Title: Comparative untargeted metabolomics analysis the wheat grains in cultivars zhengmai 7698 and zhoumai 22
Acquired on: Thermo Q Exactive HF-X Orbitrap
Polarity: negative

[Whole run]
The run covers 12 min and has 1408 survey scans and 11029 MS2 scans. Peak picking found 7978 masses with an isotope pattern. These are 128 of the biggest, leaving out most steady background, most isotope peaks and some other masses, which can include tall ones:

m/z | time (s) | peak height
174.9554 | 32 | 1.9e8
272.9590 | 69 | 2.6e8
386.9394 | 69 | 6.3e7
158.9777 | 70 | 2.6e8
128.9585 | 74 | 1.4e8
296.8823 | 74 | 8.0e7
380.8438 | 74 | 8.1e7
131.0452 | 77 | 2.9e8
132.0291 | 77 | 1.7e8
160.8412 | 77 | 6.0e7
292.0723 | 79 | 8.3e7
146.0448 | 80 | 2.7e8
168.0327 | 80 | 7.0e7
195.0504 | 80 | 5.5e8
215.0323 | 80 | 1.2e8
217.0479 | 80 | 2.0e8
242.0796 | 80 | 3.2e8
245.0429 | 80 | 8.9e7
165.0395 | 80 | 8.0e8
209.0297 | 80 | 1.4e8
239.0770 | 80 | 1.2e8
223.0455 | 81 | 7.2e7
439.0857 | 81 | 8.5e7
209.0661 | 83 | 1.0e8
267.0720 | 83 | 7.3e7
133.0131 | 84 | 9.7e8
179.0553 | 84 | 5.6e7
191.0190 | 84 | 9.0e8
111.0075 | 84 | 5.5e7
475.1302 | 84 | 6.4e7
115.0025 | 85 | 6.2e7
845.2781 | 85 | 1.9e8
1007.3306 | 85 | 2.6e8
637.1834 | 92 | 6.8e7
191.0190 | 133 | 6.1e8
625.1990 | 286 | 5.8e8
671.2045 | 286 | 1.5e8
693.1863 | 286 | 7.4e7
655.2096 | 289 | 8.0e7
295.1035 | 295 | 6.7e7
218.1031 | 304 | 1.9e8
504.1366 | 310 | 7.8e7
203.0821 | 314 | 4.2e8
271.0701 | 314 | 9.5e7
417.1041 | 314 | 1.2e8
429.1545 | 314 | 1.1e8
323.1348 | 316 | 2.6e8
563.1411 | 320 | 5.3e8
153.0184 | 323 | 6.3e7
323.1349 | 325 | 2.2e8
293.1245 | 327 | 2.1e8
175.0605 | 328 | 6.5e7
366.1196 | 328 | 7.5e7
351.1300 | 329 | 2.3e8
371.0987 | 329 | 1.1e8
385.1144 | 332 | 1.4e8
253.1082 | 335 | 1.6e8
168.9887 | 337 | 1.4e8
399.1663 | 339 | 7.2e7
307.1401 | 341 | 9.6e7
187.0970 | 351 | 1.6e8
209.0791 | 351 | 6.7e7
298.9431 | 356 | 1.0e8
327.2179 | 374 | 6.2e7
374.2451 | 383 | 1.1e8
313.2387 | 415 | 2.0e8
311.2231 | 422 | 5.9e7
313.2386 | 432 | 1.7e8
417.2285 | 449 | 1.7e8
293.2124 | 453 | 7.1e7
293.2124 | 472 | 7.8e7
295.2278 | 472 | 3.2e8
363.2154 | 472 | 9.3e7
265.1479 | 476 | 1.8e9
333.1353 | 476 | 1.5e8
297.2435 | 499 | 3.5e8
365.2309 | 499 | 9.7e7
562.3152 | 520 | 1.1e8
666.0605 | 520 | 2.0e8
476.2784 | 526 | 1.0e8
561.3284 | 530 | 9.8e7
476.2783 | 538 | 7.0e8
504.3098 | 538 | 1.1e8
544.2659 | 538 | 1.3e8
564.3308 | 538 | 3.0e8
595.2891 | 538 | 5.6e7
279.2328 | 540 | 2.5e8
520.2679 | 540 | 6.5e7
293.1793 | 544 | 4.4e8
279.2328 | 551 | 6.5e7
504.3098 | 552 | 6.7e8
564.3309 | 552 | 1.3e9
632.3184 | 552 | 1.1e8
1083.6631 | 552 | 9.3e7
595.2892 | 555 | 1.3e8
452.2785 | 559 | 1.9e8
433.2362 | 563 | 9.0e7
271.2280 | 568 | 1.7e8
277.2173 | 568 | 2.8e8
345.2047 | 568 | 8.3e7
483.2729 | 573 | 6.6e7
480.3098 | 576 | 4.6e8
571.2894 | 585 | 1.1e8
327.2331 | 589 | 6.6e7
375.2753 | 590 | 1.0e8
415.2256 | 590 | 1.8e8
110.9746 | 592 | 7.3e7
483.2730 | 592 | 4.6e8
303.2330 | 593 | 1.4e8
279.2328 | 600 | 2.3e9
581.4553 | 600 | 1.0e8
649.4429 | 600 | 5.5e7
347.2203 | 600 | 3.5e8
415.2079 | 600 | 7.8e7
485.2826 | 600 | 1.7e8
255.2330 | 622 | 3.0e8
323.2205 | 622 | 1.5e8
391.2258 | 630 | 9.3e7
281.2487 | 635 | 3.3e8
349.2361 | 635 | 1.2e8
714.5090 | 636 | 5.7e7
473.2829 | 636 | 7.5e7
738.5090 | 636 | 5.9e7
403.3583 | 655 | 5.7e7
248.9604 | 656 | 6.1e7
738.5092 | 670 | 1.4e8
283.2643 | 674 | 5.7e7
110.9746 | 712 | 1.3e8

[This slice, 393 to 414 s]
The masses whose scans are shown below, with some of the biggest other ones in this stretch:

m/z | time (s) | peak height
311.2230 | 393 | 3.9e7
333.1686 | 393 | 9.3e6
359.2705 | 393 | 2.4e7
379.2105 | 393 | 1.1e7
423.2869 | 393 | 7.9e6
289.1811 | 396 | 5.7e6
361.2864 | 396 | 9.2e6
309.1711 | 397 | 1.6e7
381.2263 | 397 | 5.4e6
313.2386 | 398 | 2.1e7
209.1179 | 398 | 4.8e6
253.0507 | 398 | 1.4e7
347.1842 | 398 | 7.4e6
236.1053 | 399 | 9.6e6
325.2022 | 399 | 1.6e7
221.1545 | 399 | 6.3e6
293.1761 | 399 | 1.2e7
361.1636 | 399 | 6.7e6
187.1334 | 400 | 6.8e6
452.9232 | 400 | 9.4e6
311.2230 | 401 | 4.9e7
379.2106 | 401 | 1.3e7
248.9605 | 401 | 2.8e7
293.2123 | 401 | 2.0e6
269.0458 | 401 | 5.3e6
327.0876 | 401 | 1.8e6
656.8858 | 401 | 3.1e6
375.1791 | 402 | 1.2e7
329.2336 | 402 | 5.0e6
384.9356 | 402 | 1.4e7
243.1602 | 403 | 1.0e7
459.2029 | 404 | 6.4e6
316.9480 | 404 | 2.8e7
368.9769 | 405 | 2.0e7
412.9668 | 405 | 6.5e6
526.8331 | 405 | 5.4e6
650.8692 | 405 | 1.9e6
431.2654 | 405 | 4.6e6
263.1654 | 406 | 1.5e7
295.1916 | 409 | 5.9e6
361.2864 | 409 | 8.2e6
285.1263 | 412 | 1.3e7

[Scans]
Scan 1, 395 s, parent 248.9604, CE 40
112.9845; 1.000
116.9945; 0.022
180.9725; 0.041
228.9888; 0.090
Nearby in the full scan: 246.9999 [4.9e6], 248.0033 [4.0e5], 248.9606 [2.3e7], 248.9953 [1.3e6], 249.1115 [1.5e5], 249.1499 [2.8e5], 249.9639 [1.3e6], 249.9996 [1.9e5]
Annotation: Probably not a sample metabolite as such: salt cluster ion, C4O4F6Na-.

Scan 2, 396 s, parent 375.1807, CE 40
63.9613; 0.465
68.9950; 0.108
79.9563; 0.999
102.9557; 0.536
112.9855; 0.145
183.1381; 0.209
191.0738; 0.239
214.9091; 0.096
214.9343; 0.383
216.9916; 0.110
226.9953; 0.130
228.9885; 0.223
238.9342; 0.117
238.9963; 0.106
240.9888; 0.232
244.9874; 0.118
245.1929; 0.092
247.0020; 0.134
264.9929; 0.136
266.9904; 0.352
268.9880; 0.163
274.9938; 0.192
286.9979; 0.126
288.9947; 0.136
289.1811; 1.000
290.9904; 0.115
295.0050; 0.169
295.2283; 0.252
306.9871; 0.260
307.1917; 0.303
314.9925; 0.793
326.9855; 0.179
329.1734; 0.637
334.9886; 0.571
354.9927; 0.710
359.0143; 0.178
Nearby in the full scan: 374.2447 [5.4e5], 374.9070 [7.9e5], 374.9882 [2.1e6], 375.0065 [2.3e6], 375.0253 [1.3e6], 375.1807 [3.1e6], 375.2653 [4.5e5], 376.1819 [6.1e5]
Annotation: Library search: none. No confident formula. Losses from the precursor: CH2O2 to 329.1734. The spectrum may be mixed.

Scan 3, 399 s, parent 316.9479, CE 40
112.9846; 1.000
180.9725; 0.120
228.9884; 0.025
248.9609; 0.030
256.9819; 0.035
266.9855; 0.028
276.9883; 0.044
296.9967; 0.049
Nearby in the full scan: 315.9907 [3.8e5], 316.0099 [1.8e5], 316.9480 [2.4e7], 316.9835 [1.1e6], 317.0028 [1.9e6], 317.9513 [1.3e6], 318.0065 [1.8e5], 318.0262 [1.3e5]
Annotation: Probably not a sample metabolite as such: salt cluster ion, C5HO6F6Na2-.

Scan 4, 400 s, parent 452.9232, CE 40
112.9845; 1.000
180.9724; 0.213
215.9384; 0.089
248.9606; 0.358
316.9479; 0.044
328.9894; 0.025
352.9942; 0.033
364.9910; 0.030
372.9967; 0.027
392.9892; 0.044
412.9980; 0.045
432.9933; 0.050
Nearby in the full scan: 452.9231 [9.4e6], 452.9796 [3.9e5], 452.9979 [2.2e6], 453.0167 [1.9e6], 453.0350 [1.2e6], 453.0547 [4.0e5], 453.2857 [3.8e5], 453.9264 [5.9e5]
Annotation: Reads as inorganic or metal-containing ion.

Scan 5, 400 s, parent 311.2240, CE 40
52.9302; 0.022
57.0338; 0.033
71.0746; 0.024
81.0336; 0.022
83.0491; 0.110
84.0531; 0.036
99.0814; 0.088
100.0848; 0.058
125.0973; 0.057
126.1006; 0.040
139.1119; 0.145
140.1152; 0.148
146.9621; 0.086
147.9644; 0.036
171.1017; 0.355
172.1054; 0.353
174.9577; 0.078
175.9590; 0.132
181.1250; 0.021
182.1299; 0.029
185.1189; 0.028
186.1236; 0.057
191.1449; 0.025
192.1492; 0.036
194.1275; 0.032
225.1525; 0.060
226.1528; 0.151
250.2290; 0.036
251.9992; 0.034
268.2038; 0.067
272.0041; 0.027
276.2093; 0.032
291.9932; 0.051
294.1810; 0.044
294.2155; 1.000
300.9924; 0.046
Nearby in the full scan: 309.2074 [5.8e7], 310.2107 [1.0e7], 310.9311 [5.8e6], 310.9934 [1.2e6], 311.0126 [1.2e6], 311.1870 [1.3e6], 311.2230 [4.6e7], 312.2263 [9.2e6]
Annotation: The ion is C18H31O4-. A better scan would help confirm this. Some main peaks are unassigned, so the spectrum may be mixed.

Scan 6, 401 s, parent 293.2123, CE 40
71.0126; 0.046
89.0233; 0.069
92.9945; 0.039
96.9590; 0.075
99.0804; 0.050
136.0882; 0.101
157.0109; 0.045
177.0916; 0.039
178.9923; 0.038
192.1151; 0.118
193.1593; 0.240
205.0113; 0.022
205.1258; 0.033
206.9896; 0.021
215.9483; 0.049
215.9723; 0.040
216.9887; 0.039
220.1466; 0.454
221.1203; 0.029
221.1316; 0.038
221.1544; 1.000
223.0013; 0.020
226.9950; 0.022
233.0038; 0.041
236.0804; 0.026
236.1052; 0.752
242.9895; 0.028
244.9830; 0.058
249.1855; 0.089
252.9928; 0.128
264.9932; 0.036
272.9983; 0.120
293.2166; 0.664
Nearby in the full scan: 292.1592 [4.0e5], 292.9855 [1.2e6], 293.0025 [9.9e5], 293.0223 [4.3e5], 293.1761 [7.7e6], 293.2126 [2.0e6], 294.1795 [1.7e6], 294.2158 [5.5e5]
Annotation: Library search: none. No confident formula. The spectrum may be mixed.

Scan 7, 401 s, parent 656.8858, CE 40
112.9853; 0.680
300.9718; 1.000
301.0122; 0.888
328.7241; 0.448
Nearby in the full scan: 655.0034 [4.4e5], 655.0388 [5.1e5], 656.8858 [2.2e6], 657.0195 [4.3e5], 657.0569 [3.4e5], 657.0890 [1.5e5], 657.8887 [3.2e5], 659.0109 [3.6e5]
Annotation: Reads as inorganic or metal-containing ion.

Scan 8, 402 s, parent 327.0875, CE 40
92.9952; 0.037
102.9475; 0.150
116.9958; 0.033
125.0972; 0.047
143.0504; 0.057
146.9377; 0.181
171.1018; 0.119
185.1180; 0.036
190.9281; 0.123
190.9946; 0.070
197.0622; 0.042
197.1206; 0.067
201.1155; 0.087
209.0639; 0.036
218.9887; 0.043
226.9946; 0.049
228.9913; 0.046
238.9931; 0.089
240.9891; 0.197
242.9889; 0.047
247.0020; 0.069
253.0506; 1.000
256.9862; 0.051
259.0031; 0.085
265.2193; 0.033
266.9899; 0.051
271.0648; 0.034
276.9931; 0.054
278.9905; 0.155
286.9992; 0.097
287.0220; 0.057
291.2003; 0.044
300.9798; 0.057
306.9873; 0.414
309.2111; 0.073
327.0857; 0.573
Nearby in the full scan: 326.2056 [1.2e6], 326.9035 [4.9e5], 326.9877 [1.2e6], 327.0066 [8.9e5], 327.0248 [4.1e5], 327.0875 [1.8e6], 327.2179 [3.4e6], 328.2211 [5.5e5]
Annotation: Tentative composition C18H15O6-. The spectrum may be mixed.

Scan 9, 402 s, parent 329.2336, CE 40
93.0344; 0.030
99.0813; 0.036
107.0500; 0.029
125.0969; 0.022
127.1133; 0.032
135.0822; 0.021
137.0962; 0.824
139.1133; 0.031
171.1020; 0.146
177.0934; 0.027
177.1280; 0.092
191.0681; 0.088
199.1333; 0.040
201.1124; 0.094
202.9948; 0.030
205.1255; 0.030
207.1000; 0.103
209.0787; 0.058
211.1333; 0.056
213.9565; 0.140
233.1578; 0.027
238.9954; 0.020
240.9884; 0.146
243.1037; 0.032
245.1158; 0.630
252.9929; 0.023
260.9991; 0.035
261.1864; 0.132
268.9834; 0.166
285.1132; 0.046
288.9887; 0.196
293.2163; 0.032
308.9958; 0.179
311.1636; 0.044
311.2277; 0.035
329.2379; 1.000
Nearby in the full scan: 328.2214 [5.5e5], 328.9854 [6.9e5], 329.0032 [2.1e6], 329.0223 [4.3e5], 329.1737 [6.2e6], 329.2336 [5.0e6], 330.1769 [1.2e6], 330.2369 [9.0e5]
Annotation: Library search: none. No confident formula. The spectrum may be mixed.

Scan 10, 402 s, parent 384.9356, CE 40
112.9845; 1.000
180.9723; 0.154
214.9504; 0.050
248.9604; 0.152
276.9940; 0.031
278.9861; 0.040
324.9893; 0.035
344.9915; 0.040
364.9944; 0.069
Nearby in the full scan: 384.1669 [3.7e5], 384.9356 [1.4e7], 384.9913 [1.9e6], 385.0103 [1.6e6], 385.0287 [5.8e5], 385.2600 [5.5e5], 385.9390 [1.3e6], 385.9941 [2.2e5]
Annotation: Probably not a sample metabolite as such: salt cluster ion, C6O6F9Na2-.

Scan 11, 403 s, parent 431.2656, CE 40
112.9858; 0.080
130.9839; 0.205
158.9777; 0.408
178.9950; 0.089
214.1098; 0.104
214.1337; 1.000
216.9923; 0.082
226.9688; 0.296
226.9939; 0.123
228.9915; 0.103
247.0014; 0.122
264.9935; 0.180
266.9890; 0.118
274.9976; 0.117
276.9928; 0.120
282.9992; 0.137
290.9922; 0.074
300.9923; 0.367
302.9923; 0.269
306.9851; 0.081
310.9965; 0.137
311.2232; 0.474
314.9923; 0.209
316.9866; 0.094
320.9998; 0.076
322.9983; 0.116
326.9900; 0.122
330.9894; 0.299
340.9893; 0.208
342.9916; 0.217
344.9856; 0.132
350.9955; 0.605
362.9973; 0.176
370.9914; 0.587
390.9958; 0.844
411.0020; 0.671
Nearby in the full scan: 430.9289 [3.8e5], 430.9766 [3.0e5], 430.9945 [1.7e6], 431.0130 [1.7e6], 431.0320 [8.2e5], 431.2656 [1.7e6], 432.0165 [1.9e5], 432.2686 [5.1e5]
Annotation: Tentative composition C22H39O8-. Some main peaks are unassigned, so the spectrum may be mixed. The spectrum may be mixed.

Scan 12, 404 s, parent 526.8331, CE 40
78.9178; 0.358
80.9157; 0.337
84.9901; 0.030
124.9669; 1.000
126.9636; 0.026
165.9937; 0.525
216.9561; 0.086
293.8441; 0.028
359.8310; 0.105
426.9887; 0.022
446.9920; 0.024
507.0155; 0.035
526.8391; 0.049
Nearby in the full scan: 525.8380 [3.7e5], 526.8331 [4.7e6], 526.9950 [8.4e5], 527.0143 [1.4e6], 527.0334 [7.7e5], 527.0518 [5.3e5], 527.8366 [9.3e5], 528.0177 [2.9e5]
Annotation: Reads as inorganic or metal-containing ion.

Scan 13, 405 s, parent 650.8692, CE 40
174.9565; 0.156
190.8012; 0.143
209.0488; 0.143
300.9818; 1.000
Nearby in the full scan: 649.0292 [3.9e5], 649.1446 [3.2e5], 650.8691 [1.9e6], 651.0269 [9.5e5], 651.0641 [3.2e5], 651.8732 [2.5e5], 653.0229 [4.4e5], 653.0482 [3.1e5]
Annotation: Reads as inorganic or metal-containing ion.

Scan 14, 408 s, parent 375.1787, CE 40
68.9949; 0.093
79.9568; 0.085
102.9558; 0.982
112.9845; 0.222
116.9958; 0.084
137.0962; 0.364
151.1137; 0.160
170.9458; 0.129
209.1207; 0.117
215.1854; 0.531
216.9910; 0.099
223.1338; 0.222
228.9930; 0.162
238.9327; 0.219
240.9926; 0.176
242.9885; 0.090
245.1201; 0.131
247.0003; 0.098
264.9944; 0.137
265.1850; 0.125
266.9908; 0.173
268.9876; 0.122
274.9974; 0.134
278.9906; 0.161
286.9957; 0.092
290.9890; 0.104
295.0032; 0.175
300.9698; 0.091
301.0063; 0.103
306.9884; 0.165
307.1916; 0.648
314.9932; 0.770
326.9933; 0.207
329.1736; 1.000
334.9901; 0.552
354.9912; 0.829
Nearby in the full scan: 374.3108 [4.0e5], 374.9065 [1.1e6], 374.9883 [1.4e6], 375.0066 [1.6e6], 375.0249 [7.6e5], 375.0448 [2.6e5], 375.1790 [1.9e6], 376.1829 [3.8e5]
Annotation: Tentative composition C19H28NaO6-. This ion alone may not settle the call. Some main peaks are unassigned, so the spectrum may be mixed. The spectrum may be mixed.

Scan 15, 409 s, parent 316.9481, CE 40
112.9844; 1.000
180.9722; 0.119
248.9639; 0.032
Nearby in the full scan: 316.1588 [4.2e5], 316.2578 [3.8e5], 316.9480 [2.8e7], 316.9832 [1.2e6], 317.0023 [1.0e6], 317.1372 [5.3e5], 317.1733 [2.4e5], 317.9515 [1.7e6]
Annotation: Reads as inorganic or metal-containing ion.

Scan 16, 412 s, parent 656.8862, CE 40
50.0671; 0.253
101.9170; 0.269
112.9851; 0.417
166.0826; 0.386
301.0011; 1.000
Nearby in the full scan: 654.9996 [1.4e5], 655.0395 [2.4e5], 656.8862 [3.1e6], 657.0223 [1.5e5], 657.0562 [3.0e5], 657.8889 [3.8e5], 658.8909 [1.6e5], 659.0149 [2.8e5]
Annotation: Reads as inorganic or metal-containing ion. A better scan would help confirm this.

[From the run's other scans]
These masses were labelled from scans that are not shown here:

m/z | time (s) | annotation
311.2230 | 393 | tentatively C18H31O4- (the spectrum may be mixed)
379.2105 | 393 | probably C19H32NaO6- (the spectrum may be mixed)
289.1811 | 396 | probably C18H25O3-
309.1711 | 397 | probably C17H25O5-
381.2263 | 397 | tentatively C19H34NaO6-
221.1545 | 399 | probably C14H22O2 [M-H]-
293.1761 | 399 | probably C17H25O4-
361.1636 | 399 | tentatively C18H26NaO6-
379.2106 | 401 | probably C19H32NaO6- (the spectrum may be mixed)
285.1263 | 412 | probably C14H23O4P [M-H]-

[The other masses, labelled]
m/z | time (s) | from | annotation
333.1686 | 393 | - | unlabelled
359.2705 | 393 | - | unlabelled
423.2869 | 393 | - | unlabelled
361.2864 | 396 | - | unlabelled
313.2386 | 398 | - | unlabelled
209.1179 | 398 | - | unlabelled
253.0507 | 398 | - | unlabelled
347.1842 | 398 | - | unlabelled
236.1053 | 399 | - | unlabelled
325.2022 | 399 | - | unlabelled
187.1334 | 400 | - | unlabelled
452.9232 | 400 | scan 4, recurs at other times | probably an inorganic or metal-containing ion (perhaps background, or a peak's tail)
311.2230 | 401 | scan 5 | probably C18H31O4- (the spectrum may be mixed)
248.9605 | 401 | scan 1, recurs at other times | probably a salt cluster ion (perhaps background, or a peak's tail)
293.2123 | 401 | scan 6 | unlabelled
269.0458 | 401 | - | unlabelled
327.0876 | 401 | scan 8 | tentatively C18H15O6- (the spectrum may be mixed)
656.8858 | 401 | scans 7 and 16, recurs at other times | probably an inorganic or metal-containing ion (perhaps background, or a peak's tail)
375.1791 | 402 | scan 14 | tentatively C19H28NaO6- (the spectrum may be mixed)
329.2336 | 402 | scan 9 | unlabelled
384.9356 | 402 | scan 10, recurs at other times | probably a salt cluster ion (perhaps background, or a peak's tail)
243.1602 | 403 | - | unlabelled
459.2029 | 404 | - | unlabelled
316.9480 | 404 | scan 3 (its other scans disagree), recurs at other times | probably a salt cluster ion (perhaps background, or a peak's tail)
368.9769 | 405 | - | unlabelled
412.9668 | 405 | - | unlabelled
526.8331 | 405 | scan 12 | probably an inorganic or metal-containing ion
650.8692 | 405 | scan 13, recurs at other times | probably an inorganic or metal-containing ion (perhaps background, or a peak's tail)
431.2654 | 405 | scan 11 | tentatively C22H39O8- (the spectrum may be mixed)
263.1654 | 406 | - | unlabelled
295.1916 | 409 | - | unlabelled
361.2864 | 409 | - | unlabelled